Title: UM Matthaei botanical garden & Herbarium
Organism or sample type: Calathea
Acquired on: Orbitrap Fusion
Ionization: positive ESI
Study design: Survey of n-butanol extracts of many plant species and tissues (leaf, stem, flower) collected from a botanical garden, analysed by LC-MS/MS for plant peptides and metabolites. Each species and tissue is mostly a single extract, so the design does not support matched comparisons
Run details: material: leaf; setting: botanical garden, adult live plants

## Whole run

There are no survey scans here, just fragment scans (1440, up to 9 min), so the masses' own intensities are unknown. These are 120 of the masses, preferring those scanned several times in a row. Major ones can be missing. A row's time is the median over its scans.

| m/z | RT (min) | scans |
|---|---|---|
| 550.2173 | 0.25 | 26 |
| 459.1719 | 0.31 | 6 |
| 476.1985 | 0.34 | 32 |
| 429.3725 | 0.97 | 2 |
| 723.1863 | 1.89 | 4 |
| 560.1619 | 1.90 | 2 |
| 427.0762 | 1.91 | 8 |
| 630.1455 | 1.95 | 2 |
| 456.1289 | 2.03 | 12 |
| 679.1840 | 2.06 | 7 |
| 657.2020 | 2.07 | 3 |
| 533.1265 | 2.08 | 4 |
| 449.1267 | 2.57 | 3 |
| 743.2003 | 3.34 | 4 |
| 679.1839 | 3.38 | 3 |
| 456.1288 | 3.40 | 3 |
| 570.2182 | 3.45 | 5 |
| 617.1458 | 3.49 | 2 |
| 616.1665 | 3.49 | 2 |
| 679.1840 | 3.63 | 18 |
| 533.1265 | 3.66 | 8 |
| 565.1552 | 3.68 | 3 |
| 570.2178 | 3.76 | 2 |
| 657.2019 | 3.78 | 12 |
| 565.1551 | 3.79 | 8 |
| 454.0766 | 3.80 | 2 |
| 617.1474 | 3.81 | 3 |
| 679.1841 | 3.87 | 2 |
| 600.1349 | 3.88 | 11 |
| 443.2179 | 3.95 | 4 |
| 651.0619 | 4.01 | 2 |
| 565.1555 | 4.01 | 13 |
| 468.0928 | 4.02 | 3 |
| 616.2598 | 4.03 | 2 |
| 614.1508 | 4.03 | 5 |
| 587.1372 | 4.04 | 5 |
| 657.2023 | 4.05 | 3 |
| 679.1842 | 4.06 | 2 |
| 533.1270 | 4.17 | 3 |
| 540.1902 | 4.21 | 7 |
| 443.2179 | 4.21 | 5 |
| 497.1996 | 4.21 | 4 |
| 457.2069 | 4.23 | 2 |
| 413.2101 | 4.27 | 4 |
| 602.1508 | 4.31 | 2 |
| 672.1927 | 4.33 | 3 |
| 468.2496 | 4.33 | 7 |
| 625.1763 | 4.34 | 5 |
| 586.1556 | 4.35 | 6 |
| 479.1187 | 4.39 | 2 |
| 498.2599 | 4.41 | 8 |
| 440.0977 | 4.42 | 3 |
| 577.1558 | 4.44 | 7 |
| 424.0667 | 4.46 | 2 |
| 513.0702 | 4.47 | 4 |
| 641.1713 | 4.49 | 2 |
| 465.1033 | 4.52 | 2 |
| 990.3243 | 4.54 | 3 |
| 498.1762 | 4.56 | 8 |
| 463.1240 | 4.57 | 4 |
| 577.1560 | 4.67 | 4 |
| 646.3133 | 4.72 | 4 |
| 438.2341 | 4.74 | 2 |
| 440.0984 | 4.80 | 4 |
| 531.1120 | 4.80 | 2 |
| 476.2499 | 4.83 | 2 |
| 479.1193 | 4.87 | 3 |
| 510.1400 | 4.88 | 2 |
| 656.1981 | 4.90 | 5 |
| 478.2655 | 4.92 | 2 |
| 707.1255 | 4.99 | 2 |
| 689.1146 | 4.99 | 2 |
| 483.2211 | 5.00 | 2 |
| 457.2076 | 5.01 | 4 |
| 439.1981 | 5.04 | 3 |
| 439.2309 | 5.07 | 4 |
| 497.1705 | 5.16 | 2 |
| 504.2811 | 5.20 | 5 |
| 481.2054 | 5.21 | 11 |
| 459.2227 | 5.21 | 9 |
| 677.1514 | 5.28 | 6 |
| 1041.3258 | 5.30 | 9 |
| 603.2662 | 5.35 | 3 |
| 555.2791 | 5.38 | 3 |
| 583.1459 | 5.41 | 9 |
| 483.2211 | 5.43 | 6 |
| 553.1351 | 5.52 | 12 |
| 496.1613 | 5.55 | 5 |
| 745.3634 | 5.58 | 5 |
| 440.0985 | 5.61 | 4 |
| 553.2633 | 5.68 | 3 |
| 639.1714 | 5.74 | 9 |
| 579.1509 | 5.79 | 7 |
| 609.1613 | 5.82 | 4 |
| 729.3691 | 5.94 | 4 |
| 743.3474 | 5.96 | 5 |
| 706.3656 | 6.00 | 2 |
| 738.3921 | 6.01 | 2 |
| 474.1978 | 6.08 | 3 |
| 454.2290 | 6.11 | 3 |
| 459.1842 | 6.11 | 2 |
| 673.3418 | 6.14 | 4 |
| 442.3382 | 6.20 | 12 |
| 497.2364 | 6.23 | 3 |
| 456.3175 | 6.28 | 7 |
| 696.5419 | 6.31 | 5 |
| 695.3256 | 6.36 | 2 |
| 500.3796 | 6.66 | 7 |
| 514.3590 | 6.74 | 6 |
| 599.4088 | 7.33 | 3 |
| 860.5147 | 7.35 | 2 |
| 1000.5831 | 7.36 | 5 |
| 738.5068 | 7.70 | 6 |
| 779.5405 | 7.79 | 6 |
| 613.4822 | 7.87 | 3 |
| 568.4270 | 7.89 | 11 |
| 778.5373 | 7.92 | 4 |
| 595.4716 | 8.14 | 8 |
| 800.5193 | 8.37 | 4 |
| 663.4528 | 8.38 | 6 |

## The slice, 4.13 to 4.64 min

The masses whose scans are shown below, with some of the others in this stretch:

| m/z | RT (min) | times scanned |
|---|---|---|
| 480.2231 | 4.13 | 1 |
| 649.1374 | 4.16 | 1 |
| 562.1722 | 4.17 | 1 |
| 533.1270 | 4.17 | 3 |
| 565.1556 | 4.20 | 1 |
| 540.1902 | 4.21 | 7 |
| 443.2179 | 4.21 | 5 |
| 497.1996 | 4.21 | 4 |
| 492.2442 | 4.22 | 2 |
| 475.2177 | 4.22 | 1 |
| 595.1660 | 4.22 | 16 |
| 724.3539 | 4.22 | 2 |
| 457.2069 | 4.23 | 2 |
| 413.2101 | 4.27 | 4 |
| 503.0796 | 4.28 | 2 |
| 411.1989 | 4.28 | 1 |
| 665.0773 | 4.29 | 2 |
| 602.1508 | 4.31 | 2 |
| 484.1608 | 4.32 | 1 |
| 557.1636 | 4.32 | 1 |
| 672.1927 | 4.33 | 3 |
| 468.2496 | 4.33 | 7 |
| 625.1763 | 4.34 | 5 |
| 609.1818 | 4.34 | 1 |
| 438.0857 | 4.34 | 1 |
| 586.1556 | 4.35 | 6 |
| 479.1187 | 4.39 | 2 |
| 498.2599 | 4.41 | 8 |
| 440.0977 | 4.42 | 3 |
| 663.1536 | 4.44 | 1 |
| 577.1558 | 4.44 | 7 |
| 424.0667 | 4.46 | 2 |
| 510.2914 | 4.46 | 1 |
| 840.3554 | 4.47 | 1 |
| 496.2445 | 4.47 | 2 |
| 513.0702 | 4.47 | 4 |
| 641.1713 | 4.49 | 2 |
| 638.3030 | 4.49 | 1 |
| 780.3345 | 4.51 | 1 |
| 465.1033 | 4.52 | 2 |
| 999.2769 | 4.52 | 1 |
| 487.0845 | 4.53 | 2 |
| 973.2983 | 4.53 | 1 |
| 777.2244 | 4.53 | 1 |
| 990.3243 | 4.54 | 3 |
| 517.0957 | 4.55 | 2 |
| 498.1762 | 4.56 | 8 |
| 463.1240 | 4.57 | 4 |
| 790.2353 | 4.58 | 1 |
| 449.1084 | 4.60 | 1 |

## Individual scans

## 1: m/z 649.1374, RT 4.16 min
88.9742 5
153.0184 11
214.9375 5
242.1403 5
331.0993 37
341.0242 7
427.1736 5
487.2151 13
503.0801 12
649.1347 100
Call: Tentatively myricetin-3-rutinoside, CC1OC(OCC2OC(Oc3c(-c4cc(O)c(O)c(O)c4)oc4cc(O)cc(O)c4c3=O)C(O)C(O)C2O)C(O)C(O)C1O or a related isomer (C27H30O17, [M+Na]+). Confidence 0.59. Likely class: Flavonoids.
Candidates for C27H30O17 [M+Na]+, with the chance of each: myricetin-3-rutinoside, CC1OC(OCC2OC(Oc3c(-c4cc(O)c(O)c(O)c4)oc4cc(O)cc(O)c4c3=O)C(O)C(O)C2O)C(O)C(O)C1O (17%) | CC1OC(OCC2OC(Oc3cc(O)c4c(=O)c(O)c(-c5cc(O)c(O)c(O)c5)oc4c3)C(O)C(O)C2O)C(O)C(O)C1O (9%) | myricetin-O-hexosyl-deoxyhexoside, CC1OC(OC2C(Oc3c(-c4cc(O)c(O)c(O)c4)oc4cc(O)cc(O)c4c3=O)OC(CO)C(O)C2O)C(O)C(O)C1O (9%) | CC1OC(Oc2c(-c3cc(O)c(O)c(O)c3)oc3cc(O)cc(O)c3c2=O)C(O)C(OC2OC(CO)C(O)C(O)C2O)C1O (5%) | O=c1c(OC2OC(COC3OC(CO)CC(O)C3O)C(O)C(O)C2O)c(-c2cc(O)c(O)c(O)c2)oc2cc(O)cc(O)c12 (4%) | not listed (56%)
Fragment ions: 153.0184 C7H5O4+ | 331.0993 C12H20NaO9+ | 503.0801 C21H20NaO13+ | 649.1347 C27H30NaO17+ (precursor)

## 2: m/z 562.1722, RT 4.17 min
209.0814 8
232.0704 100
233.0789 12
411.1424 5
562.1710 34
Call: Ion C25H33NNaO10S+, likely [M+Na]+ of C25H33NO10S; structure open. Confidence 0.79.
Candidates for C25H33NO10S [M+Na]+, with the chance of each: COc1cc(C(SCC(N)C(=O)O)C(CO)Oc2c(OC)cc(C=CCO)cc2OC)cc(OC)c1O (in silico) (15%) | not listed (85%)
Fragment ions: 209.0814 C11H13O4+ | 232.0704 C11H13NaO4+• | 233.0789 C11H14NaO4+ | 562.1710 C25H33NNaO10S+ (precursor)

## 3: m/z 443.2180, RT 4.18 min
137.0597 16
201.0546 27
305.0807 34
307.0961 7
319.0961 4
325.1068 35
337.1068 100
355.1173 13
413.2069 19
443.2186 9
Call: Best ion formula, uncertain: C24H31N2O6+. Some main peaks are unassigned, so the spectrum may be mixed.

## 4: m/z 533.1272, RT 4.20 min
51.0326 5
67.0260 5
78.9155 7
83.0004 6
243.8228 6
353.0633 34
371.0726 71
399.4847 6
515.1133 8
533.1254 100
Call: Best ion formula, uncertain: C23H26NaO13+. A better scan would help confirm this. Confidence 0.75.
Fragment ions: 353.0633 C17H14NaO7+ | 371.0726 C17H16NaO8+ | 533.1254 C23H26NaO13+ (precursor)

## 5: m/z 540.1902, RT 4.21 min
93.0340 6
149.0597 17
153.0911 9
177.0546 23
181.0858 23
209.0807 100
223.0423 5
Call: Elutes with scan 2, and the two masses fit one molecule, C25H33NO10S, as [M+Na]+ there and [M+H]+ here. From this scan alone: Low-mass fragments fit 93.0340 C6H5O+. Formula candidates: C21H34NO15+, score 0.36. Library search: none.

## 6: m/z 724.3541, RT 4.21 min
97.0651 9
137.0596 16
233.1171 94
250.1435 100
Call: Low-mass fragments fit 97.0651 C6H9O+. Formula candidates: C36H54NO14+, score 0.37. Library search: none.

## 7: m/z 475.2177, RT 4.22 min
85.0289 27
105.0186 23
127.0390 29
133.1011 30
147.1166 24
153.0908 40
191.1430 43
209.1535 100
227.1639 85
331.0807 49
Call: Ion C22H35O11+, likely [M+H]+ of C22H34O11; structure open. Confidence 0.80.
Fragment ions: 85.0289 C4H5O2+ | 105.0186 C3H5O4+ | 127.0390 C6H7O3+ | 133.1011 C10H13+ | 147.1166 C11H15+ | 153.0908 C9H13O2+ | 191.1430 C13H19O+ | 209.1535 C13H21O2+ | 227.1639 C13H23O3+

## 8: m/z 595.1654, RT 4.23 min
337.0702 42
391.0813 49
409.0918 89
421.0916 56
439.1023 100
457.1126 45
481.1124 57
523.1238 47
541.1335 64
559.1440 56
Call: The ion is C27H31O15+. Confidence 1.00.
Fragment ions: 337.0702 C19H13O6+ | 457.1126 C23H21O10+ | 481.1124 C25H21O10+ | 523.1238 C27H23O11+ | 541.1335 C27H25O12+ (3 H2O lost) | 559.1440 C27H27O13+ (2 H2O lost)

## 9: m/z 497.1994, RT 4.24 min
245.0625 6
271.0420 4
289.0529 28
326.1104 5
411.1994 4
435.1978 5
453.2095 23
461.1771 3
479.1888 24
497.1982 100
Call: Elutes with scan 7, and together they fit one molecule, C22H34O11, as [M+H]+ there and [M+Na]+ here. The ion is then C22H34NaO11+.
Fragment ions: 245.0625 C8H14NaO7+ | 271.0420 C9H12NaO8+ | 289.0529 C9H14NaO9+ | 411.1994 C19H32NaO8+ (C3H2O3 lost) | 435.1978 C21H32NaO8+ (CH2O3 lost) | 453.2095 C21H34NaO9+ (CO2 lost) | 479.1888 C22H32NaO10+ (H2O lost) | 497.1982 C22H34NaO11+ (precursor)

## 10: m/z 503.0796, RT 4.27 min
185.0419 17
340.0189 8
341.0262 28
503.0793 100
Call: Tentatively Myricetin-3-O-galactoside, O=c1c(OC2OC(CO)C(O)C(O)C2O)c(-c2cc(O)c(O)c(O)c2)oc2cc(O)cc(O)c12 or a related isomer (C21H20O13, [M+Na]+). Confidence 0.64. Likely class: Flavonoids.
Fragment ions: 185.0419 C6H10NaO5+ | 340.0189 C15H9NaO8+• | 341.0262 C15H10NaO8+ | 503.0793 C21H20NaO13+ (precursor)

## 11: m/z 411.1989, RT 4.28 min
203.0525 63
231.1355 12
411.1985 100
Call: The ion is C19H32NaO8+. Confidence 0.90.
Candidates for C19H32O8 [M+Na]+, with the chance of each: Rehmaionoside C, CC(=O)C=CC1(O)C(C)(C)CCCC1(C)OC1OC(CO)C(O)C(O)C1O (27%) | Dihydroroseoside, CC(C=CC1(O)C(C)CC(=O)CC1(C)C)OC1OC(CO)C(O)C(O)C1O (13%) | CC(=O)CCC1=C(C)C(OC2OC(CO)C(O)C(O)C2O)C(O)CC1(C)C (5%) | CC(=O)CCC1C(C)=CC(OC2OC(CO)C(O)C(O)C2O)C(O)C1(C)C (3%) | not listed (52%)
Fragment ions: 203.0525 C6H12NaO6+ | 231.1355 C13H20NaO2+ | 411.1985 C19H32NaO8+ (precursor)

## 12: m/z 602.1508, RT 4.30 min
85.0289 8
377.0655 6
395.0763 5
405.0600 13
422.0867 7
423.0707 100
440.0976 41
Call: Best ion formula, uncertain: C28H28NO14+. Confidence 0.87.
Fragment ions: 85.0289 C4H5O2+ | 377.0655 C21H13O7+ | 395.0763 C21H15O8+ | 405.0600 C22H13O8+ | 422.0867 C22H16NO8+ | 423.0707 C22H15O9+ | 440.0976 C22H18NO9+

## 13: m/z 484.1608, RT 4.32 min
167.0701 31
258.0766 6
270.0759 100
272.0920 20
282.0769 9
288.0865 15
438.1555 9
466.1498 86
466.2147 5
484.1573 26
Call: Ion C25H26NO9+, likely [M+H]+ of C25H25NO9; structure open. Confidence 0.88.
Fragment ions: 167.0701 C9H11O3+ | 258.0766 C14H12NO4+ | 270.0759 C15H12NO4+ | 272.0920 C15H14NO4+ | 282.0769 C16H12NO4+ | 288.0865 C15H14NO5+ | 438.1555 C24H24NO7+ (CH2O2 lost) | 466.1498 C25H24NO8+ (H2O lost) | 484.1573 C25H26NO9+ (precursor)

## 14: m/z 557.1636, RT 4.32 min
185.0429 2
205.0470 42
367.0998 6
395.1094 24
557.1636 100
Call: Best ion formula, uncertain: C26H30NaO12+. Confidence 0.79.
Fragment ions: 185.0429 C6H10NaO5+ | 205.0470 C9H10NaO4+ | 367.0998 C15H20NaO9+ | 395.1094 C20H20NaO7+ | 557.1636 C26H30NaO12+ (precursor)

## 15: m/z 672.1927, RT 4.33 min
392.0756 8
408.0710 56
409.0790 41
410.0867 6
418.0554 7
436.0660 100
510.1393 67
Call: Neutral losses: C6H10O5 to 510.1393. Formula candidates: C32H34NO15+, score 0.53. If right, neutral C32H30O15, [M+NH4]+. If C32H34NO15+: fragments: 510.1393 C26H24NO10+, 436.0660 C22H14NO9+, 418.0554 C22H12NO8+, 410.0867 C21H16NO8+, 409.0790 C18H17O11+, 408.0710 C21H14NO8+, 392.0756 C21H14NO7+. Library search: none.

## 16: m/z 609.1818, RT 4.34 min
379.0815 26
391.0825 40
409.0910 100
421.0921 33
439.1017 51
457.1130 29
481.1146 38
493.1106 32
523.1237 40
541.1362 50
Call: Ion C28H33O15+, likely [M+H]+ of C28H32O15; structure open. Confidence 0.96.
Fragment ions: 457.1130 C23H21O10+ | 481.1146 C25H21O10+ | 493.1106 C26H21O10+ | 523.1237 C27H23O11+ | 541.1362 C27H25O12+

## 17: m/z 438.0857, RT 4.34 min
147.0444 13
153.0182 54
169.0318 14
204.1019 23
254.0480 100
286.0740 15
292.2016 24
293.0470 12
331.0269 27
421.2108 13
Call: Ion C19H20NO9S+, likely [M+H]+ of C19H19NO9S; structure open. Confidence 0.93.
Fragment ions: 147.0444 C9H7O2+ | 153.0182 C7H5O4+ | 169.0318 C8H9O2S+ | 204.1019 C12H14NO2+ | 254.0480 C11H12NO4S+ | 286.0740 C12H16NO5S+ | 293.0470 C14H13O5S+ | 331.0269 C16H11O6S+

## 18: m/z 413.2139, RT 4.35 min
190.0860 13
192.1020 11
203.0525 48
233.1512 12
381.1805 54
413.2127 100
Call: The ion is C19H34NaO8+. A better scan would help confirm this.

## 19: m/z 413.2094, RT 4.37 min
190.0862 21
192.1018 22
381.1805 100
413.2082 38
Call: Best ion formula, uncertain: C23H29N2O5+. A better scan would help confirm this. Confidence 0.63.
Fragment ions: 190.0862 C11H12NO2+ | 192.1018 C11H14NO2+ | 381.1805 C22H25N2O4+ (CH4O lost) | 413.2082 C23H29N2O5+ (precursor)

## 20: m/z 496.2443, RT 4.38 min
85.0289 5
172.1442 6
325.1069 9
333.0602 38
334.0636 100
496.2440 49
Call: Best ion formula, uncertain: C27H34N3O6+. A better scan would help confirm this. Some main peaks are unassigned, so the spectrum may be mixed.

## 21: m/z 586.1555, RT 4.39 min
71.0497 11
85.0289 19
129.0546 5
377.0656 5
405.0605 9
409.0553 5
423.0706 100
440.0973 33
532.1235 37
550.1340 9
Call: The ion is C28H28NO13+. Confidence 0.93.
Fragment ions: 71.0497 C4H7O+ | 85.0289 C4H5O2+ | 129.0546 C6H9O3+ | 377.0656 C21H13O7+ | 405.0605 C22H13O8+ | 409.0553 C21H13O9+ | 423.0706 C22H15O9+ | 440.0973 C22H18NO9+ | 532.1235 C28H22NO10+ (3 H2O lost) | 550.1340 C28H24NO11+ (2 H2O lost)

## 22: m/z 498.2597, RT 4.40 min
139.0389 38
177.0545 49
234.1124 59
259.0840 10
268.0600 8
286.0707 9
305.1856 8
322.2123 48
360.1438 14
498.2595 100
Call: Ion C27H36N3O6+, likely [M+H]+ of C27H35N3O6; structure open. Confidence 1.00.
Fragment ions: 139.0389 C7H7O3+ | 177.0545 C10H9O3+ | 234.1124 C13H16NO3+ | 259.0840 C14H13NO4+• | 268.0600 C15H10NO4+ | 286.0707 C15H12NO5+ | 305.1856 C17H25N2O3+ | 322.2123 C17H28N3O3+ | 360.1438 C19H22NO6+ | 498.2595 C27H36N3O6+ (precursor)

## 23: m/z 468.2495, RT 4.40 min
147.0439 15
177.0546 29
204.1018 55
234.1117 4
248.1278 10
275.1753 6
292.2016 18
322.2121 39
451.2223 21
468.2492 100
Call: The ion is C26H34N3O5+. Confidence 1.00. Likely class: Cinnamic acids and derivatives.
Fragment ions: 147.0439 C9H7O2+ | 177.0546 C10H9O3+ | 204.1018 C12H14NO2+ | 234.1117 C13H16NO3+ | 248.1278 C14H18NO3+ | 275.1753 C16H23N2O2+ | 292.2016 C16H26N3O2+ | 322.2121 C17H28N3O3+ | 451.2223 C26H31N2O5+ (NH3 lost) | 468.2492 C26H34N3O5+ (precursor)

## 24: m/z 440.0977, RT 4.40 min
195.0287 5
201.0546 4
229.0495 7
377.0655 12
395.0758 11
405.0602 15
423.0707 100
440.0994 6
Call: Best ion formula, uncertain: C22H18NO9+. Confidence 0.83.
Fragment ions: 195.0287 C9H7O5+ | 201.0546 C12H9O3+ | 229.0495 C13H9O4+ | 377.0655 C21H13O7+ (CH5NO2 lost) | 395.0758 C21H15O8+ (CH3NO lost) | 405.0602 C22H13O8+ (H2O + NH3 lost) | 423.0707 C22H15O9+ (NH3 lost) | 440.0994 C22H18NO9+ (precursor)

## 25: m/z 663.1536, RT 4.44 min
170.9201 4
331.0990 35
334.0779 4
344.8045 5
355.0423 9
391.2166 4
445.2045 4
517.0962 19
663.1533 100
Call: The ion is C28H32NaO17+. Confidence 0.98. Likely class: Flavonoids.
Candidates for C28H32O17 [M+Na]+, with the chance of each: Patuletin 3-O-robinobioside, COc1c(O)cc2oc(-c3ccc(O)c(O)c3)c(OC3OC(COC4OC(C)C(O)C(O)C4O)C(O)C(O)C3O)c(=O)c2c1O (15%) | CC1OC(OCC2OC(Oc3c(-c4ccc(O)c(O)c4)oc4cc(O)c(CO)c(O)c4c3=O)C(O)C(O)C2O)C(O)C(O)C1O (12%) | laricitrin 3-O-rutinoside, COc1cc(-c2oc3cc(O)cc(O)c3c(=O)c2OC2OC(COC3OC(C)C(O)C(O)C3O)C(O)C(O)C2O)cc(O)c1O (8%) | COc1c(O)cc(-c2oc3cc(O)cc(O)c3c(=O)c2OC2OC(COC3OC(C)C(O)C(O)C3O)C(O)C(O)C2O)cc1O (8%) | not listed (57%)
Fragment ions: 331.0990 C12H20NaO9+ | 355.0423 C16H12NaO8+ | 517.0962 C22H22NaO13+ | 663.1533 C28H32NaO17+ (precursor)

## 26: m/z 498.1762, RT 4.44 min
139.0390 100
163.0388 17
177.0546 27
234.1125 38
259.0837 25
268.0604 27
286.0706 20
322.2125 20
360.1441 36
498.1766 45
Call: Ion C26H28NO9+, likely [M+H]+ of C26H27NO9; structure open. Confidence 0.88.
Fragment ions: 139.0390 C7H7O3+ | 163.0388 C9H7O3+ | 177.0546 C10H9O3+ | 234.1125 C13H16NO3+ | 259.0837 C14H13NO4+• | 268.0604 C15H10NO4+ | 286.0706 C15H12NO5+ | 360.1441 C19H22NO6+ | 498.1766 C26H28NO9+ (precursor)

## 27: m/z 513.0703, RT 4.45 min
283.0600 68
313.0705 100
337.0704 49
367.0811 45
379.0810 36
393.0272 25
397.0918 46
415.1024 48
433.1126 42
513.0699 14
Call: Ion C21H21O13S+, likely [M+H]+ of C21H20O13S; structure open. Confidence 0.99.
Fragment ions: 283.0600 C16H11O5+ | 313.0705 C17H13O6+ | 337.0704 C19H13O6+ | 367.0811 C20H15O7+ | 393.0272 C17H13O9S+ | 415.1024 C21H19O9+ (H2O4S lost) | 433.1126 C21H21O10+ (SO3 lost) | 513.0699 C21H21O13S+ (precursor)

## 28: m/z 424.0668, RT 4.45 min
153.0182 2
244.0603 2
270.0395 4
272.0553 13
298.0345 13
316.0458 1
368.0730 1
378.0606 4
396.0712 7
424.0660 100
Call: Neutral losses: CO to 396.0712, CH2O2 to 378.0606. Formula candidates: C21H14NO9+, score 0.74. If C21H14NO9+: peaks explained: 396.0712 C20H14NO8+, 378.0606 C20H12NO7+, 316.0458 C15H10NO7+, 298.0345 C15H8NO6+, 272.0553 C14H10NO5+, 270.0395 C14H8NO5+, 244.0603 C13H10NO4+, 153.0182 C7H5O4+. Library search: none.

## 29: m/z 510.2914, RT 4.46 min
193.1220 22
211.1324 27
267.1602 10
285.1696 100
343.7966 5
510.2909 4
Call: The ion is C23H44NO11+. Confidence 0.95. Likely class: Fatty Acyls. A better scan would help confirm this.
Fragment ions: 193.1220 C12H17O2+ | 211.1324 C12H19O3+ | 267.1602 C15H23O4+ | 285.1696 C15H25O5+ | 510.2909 C23H44NO11+ (precursor)

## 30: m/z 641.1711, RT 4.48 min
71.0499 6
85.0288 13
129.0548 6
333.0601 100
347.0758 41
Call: Tentatively COc1cc2oc(-c3ccc(O)c(O)c3)c(OC3OC(COC4OC(C)C(O)C(O)C4O)C(O)C(O)C3O)c(=O)c2c(O)c1O or a related isomer (C28H32O17, [M+H]+). Confidence 0.52. Likely class: Flavonoids.
Fragment ions: 71.0499 C4H7O+ | 85.0288 C4H5O2+ | 129.0548 C6H9O3+ | 333.0601 C16H13O8+ | 347.0758 C17H15O8+

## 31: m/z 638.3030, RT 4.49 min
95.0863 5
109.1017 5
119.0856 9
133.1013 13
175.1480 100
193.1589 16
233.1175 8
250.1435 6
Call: Ion C28H48NO15+, likely [M+NH4]+ of C28H44O15; structure open. Confidence 0.96.
Fragment ions: 95.0863 C7H11+ | 109.1017 C8H13+ | 119.0856 C9H11+ | 133.1013 C10H13+ | 175.1480 C13H19+ | 193.1589 C13H21O+ | 233.1175 C14H17O3+ | 250.1435 C14H20NO3+

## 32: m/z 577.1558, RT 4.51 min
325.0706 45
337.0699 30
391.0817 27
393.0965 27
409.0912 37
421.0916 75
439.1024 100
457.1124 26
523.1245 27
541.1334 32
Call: Level 3: related to the [M+H]+ ion of 5,7-dihydroxy-3-(4-hydroxyphenyl)-6,8-bis[3,4,5-trihydroxy-6-(hydroxymethyl)oxan-2-yl]chromen-4-one, O=c1c(-c2ccc(O)cc2)coc2c(C3OC(CO)C(O)C(O)C3O)c(O)c(C3OC(CO)C(O)C(O)C3O)c(O)c12, with -H2O (-18.0106 Da). (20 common, 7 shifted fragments) Ion formula C27H29O14+. The link is tentative.
Fragment ions: 325.0706 C18H13O6+ | 337.0699 C19H13O6+ | 409.0912 C22H17O8+ | 439.1024 C23H19O9+ | 457.1124 C23H21O10+ | 523.1245 C27H23O11+ (3 H2O lost) | 541.1334 C27H25O12+ (2 H2O lost)

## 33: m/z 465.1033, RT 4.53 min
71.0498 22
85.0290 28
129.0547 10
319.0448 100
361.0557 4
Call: Putatively Myricitrin (C21H20O12, [M+H]+): CC1OC(Oc2c(-c3cc(O)c(O)c(O)c3)oc3cc(O)cc(O)c3c2=O)C(O)C(O)C1O Stereochemistry is not determined. Compound class: Phenylpropanoids and polyketides / Flavonoids.
Fragment ions: 71.0498 C4H7O+ | 85.0290 C4H5O2+ | 129.0547 C6H9O3+ | 319.0448 C15H11O8+ | 361.0557 C17H13O9+

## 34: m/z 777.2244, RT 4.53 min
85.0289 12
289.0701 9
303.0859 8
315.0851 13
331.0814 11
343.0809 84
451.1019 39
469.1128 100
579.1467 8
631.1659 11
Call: Best ion formula, uncertain: C34H42NaO19+. This ion alone may not settle the call. Confidence 0.72.
Fragment ions: 85.0289 C4H5O2+ | 331.0814 C17H15O7+ | 579.1467 C28H28NaO12+

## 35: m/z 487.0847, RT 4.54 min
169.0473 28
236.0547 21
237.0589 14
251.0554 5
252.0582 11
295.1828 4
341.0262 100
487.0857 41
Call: Comes out with scan 33, and together they fit one molecule, C21H20O12, as [M+H]+ there and [M+Na]+ here. Likely Myricitrin, CC1OC(Oc2c(-c3cc(O)c(O)c(O)c3)oc3cc(O)cc(O)c3c2=O)C(O)C(O)C1O or a close isomer (C21H20O12, [M+Na]+). Confidence 0.77. Likely class: Flavonoids.
Fragment ions: 169.0473 C6H10NaO4+ | 251.0554 C12H11O6+ | 341.0262 C15H10NaO8+ | 487.0857 C21H20NaO12+ (precursor)

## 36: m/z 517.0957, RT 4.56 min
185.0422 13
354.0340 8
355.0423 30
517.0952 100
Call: Tentatively Laricitrin 3-O-glucoside, COc1cc(-c2oc3cc(O)cc(O)c3c(=O)c2OC2OC(CO)C(O)C(O)C2O)cc(O)c1O or a related isomer (C22H22O13, [M+Na]+). Confidence 0.51. Likely class: Flavonoids.
Candidates for C22H22O13 [M+Na]+, with the chance of each: Laricitrin 3-O-glucoside, COc1cc(-c2oc3cc(O)cc(O)c3c(=O)c2OC2OC(CO)C(O)C(O)C2O)cc(O)c1O (11%) | COc1c(O)cc2oc(-c3ccc(O)c(O)c3)c(OC3OC(CO)C(O)C(O)C3O)c(=O)c2c1O (3%) | not listed (86%)
Fragment ions: 185.0422 C6H10NaO5+ | 354.0340 C16H11NaO8+• | 355.0423 C16H12NaO8+ | 517.0952 C22H22NaO13+ (precursor)

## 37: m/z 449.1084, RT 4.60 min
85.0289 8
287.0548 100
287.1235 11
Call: Level 2: Kaempferol-3-O-glucoside | C21H20O11 | [M+H]+ | c1(O)cc(O)c2c(=O)c(OC3OC(CO)C(O)C(O)C3O)c(-c3ccc(O)cc3)oc2c1 The spectrum does not separate it from Kaempferol-4'-glucoside (O=c1c(O)c(-c2ccc(OC3OC(CO)C(O)C(O)C3O)cc2)oc2cc(O)cc(O)c12). Class: Phenylpropanoids and polyketides > Flavonoids.
Fragment ions: 85.0289 C4H5O2+ | 287.0548 C15H11O6+

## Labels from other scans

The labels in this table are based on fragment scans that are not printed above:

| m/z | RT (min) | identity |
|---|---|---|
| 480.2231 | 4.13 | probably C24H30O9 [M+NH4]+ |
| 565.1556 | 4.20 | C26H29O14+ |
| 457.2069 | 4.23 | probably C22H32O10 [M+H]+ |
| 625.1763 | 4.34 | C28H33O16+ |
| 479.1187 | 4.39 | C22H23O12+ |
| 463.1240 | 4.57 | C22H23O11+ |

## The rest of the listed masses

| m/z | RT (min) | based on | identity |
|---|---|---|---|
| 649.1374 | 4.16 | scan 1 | tentatively myricetin-3-rutinoside or an isomer, C27H30O17 [M+Na]+ |
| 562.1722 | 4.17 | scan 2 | probably C25H33NO10S [M+Na]+ |
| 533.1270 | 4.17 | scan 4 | tentatively C23H26NaO13+ |
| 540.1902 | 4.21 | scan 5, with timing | probably [M+H]+ of the molecule that gives 562.1722 (C25H33NO10S) |
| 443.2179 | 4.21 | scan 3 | tentatively C24H31N2O6+ (the spectrum may be mixed) |
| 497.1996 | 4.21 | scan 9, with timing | probably [M+Na]+ of the molecule that gives 475.2177 (C22H34O11) |
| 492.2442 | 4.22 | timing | probably [M+NH4]+ of the molecule that gives 475.2177 (C22H34O11) |
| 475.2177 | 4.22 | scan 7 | probably C22H34O11 [M+H]+ |
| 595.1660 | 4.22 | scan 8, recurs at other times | C27H31O15+ (perhaps background, or a peak's tail) |
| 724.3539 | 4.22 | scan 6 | unknown |
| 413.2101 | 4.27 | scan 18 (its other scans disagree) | probably C19H34NaO8+ |
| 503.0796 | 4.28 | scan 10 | tentatively Myricetin-3-O-galactoside or an isomer, C21H20O13 [M+Na]+ |
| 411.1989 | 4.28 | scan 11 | C19H32NaO8+ |
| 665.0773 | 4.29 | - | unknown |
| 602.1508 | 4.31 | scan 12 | tentatively C28H28NO14+ |
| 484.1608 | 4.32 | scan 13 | probably C25H25NO9 [M+H]+ |
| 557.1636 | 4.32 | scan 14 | tentatively C26H30NaO12+ |
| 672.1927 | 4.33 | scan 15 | unknown |
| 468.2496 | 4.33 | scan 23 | C26H34N3O5+ |
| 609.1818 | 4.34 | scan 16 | probably C28H32O15 [M+H]+ |
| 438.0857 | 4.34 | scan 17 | probably C19H19NO9S [M+H]+ |
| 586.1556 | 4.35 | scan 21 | C28H28NO13+ |
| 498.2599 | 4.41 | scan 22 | probably C27H35N3O6 [M+H]+ |
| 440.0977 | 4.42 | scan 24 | tentatively C22H18NO9+ |
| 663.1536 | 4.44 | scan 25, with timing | probably [M+Na]+ of the molecule that gives 641.1713 (C28H32O17) |
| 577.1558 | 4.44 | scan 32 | C27H29O14+ |
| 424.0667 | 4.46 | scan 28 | unknown |
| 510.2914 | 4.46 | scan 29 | probably C23H44NO11+ |
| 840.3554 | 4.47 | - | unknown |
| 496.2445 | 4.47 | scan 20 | tentatively C27H34N3O6+ (the spectrum may be mixed) |
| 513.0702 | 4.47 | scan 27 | probably C21H20O13S [M+H]+ |
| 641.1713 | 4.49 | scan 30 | tentatively COc1cc2oc(-c3ccc(O)c(O)c3)c(OC3OC(COC4OC(C)C(O)C(O)C4O)C(O)C(O)C3O)c(=O)c2c(O)c1O or an isomer, C28H32O17 [M+H]+ |
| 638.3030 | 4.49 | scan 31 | probably C28H44O15 [M+NH4]+ |
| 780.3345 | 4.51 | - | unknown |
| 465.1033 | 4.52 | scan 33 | putatively Myricitrin or an isomer, C21H20O12 [M+H]+ |
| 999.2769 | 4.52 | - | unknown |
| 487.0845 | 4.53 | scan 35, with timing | probably [M+Na]+ of the molecule that gives 465.1033 (putatively Myricitrin or an isomer) |
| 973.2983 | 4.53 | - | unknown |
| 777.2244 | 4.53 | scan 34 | tentatively C34H42NaO19+ |
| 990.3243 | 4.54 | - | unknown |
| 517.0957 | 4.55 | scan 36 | tentatively Laricitrin 3-O-glucoside or an isomer, C22H22O13 [M+Na]+ |
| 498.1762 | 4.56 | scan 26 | probably C26H27NO9 [M+H]+ |
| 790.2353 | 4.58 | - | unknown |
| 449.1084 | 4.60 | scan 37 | putatively Kaempferol-3-O-glucoside or an isomer, C21H20O11 [M+H]+ |

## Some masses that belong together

- At 4.17 min, 2 masses probably come from one molecule, C25H33NO10S: 562.1722 [M+Na]+ and 540.1902 [M+H]+.
- At 4.22 min, 3 masses probably come from one molecule, C22H34O11: 475.2177 [M+H]+, 497.1996 [M+Na]+ and 492.2442 [M+NH4]+.
- At 4.49 min, 2 masses probably come from one molecule, tentatively COc1cc2oc(-c3ccc(O)c(O)c3)c(OC3OC(COC4OC(C)C(O)C(O)C4O)C(O)C(O)C3O)c(=O)c2c(O)c1O or an isomer (C28H32O17): 641.1713 [M+H]+ and 663.1536 [M+Na]+.
- At 4.52 min, 2 masses probably come from one molecule, putatively Myricitrin or an isomer (C21H20O12): 465.1033 [M+H]+ and 487.0845 [M+Na]+.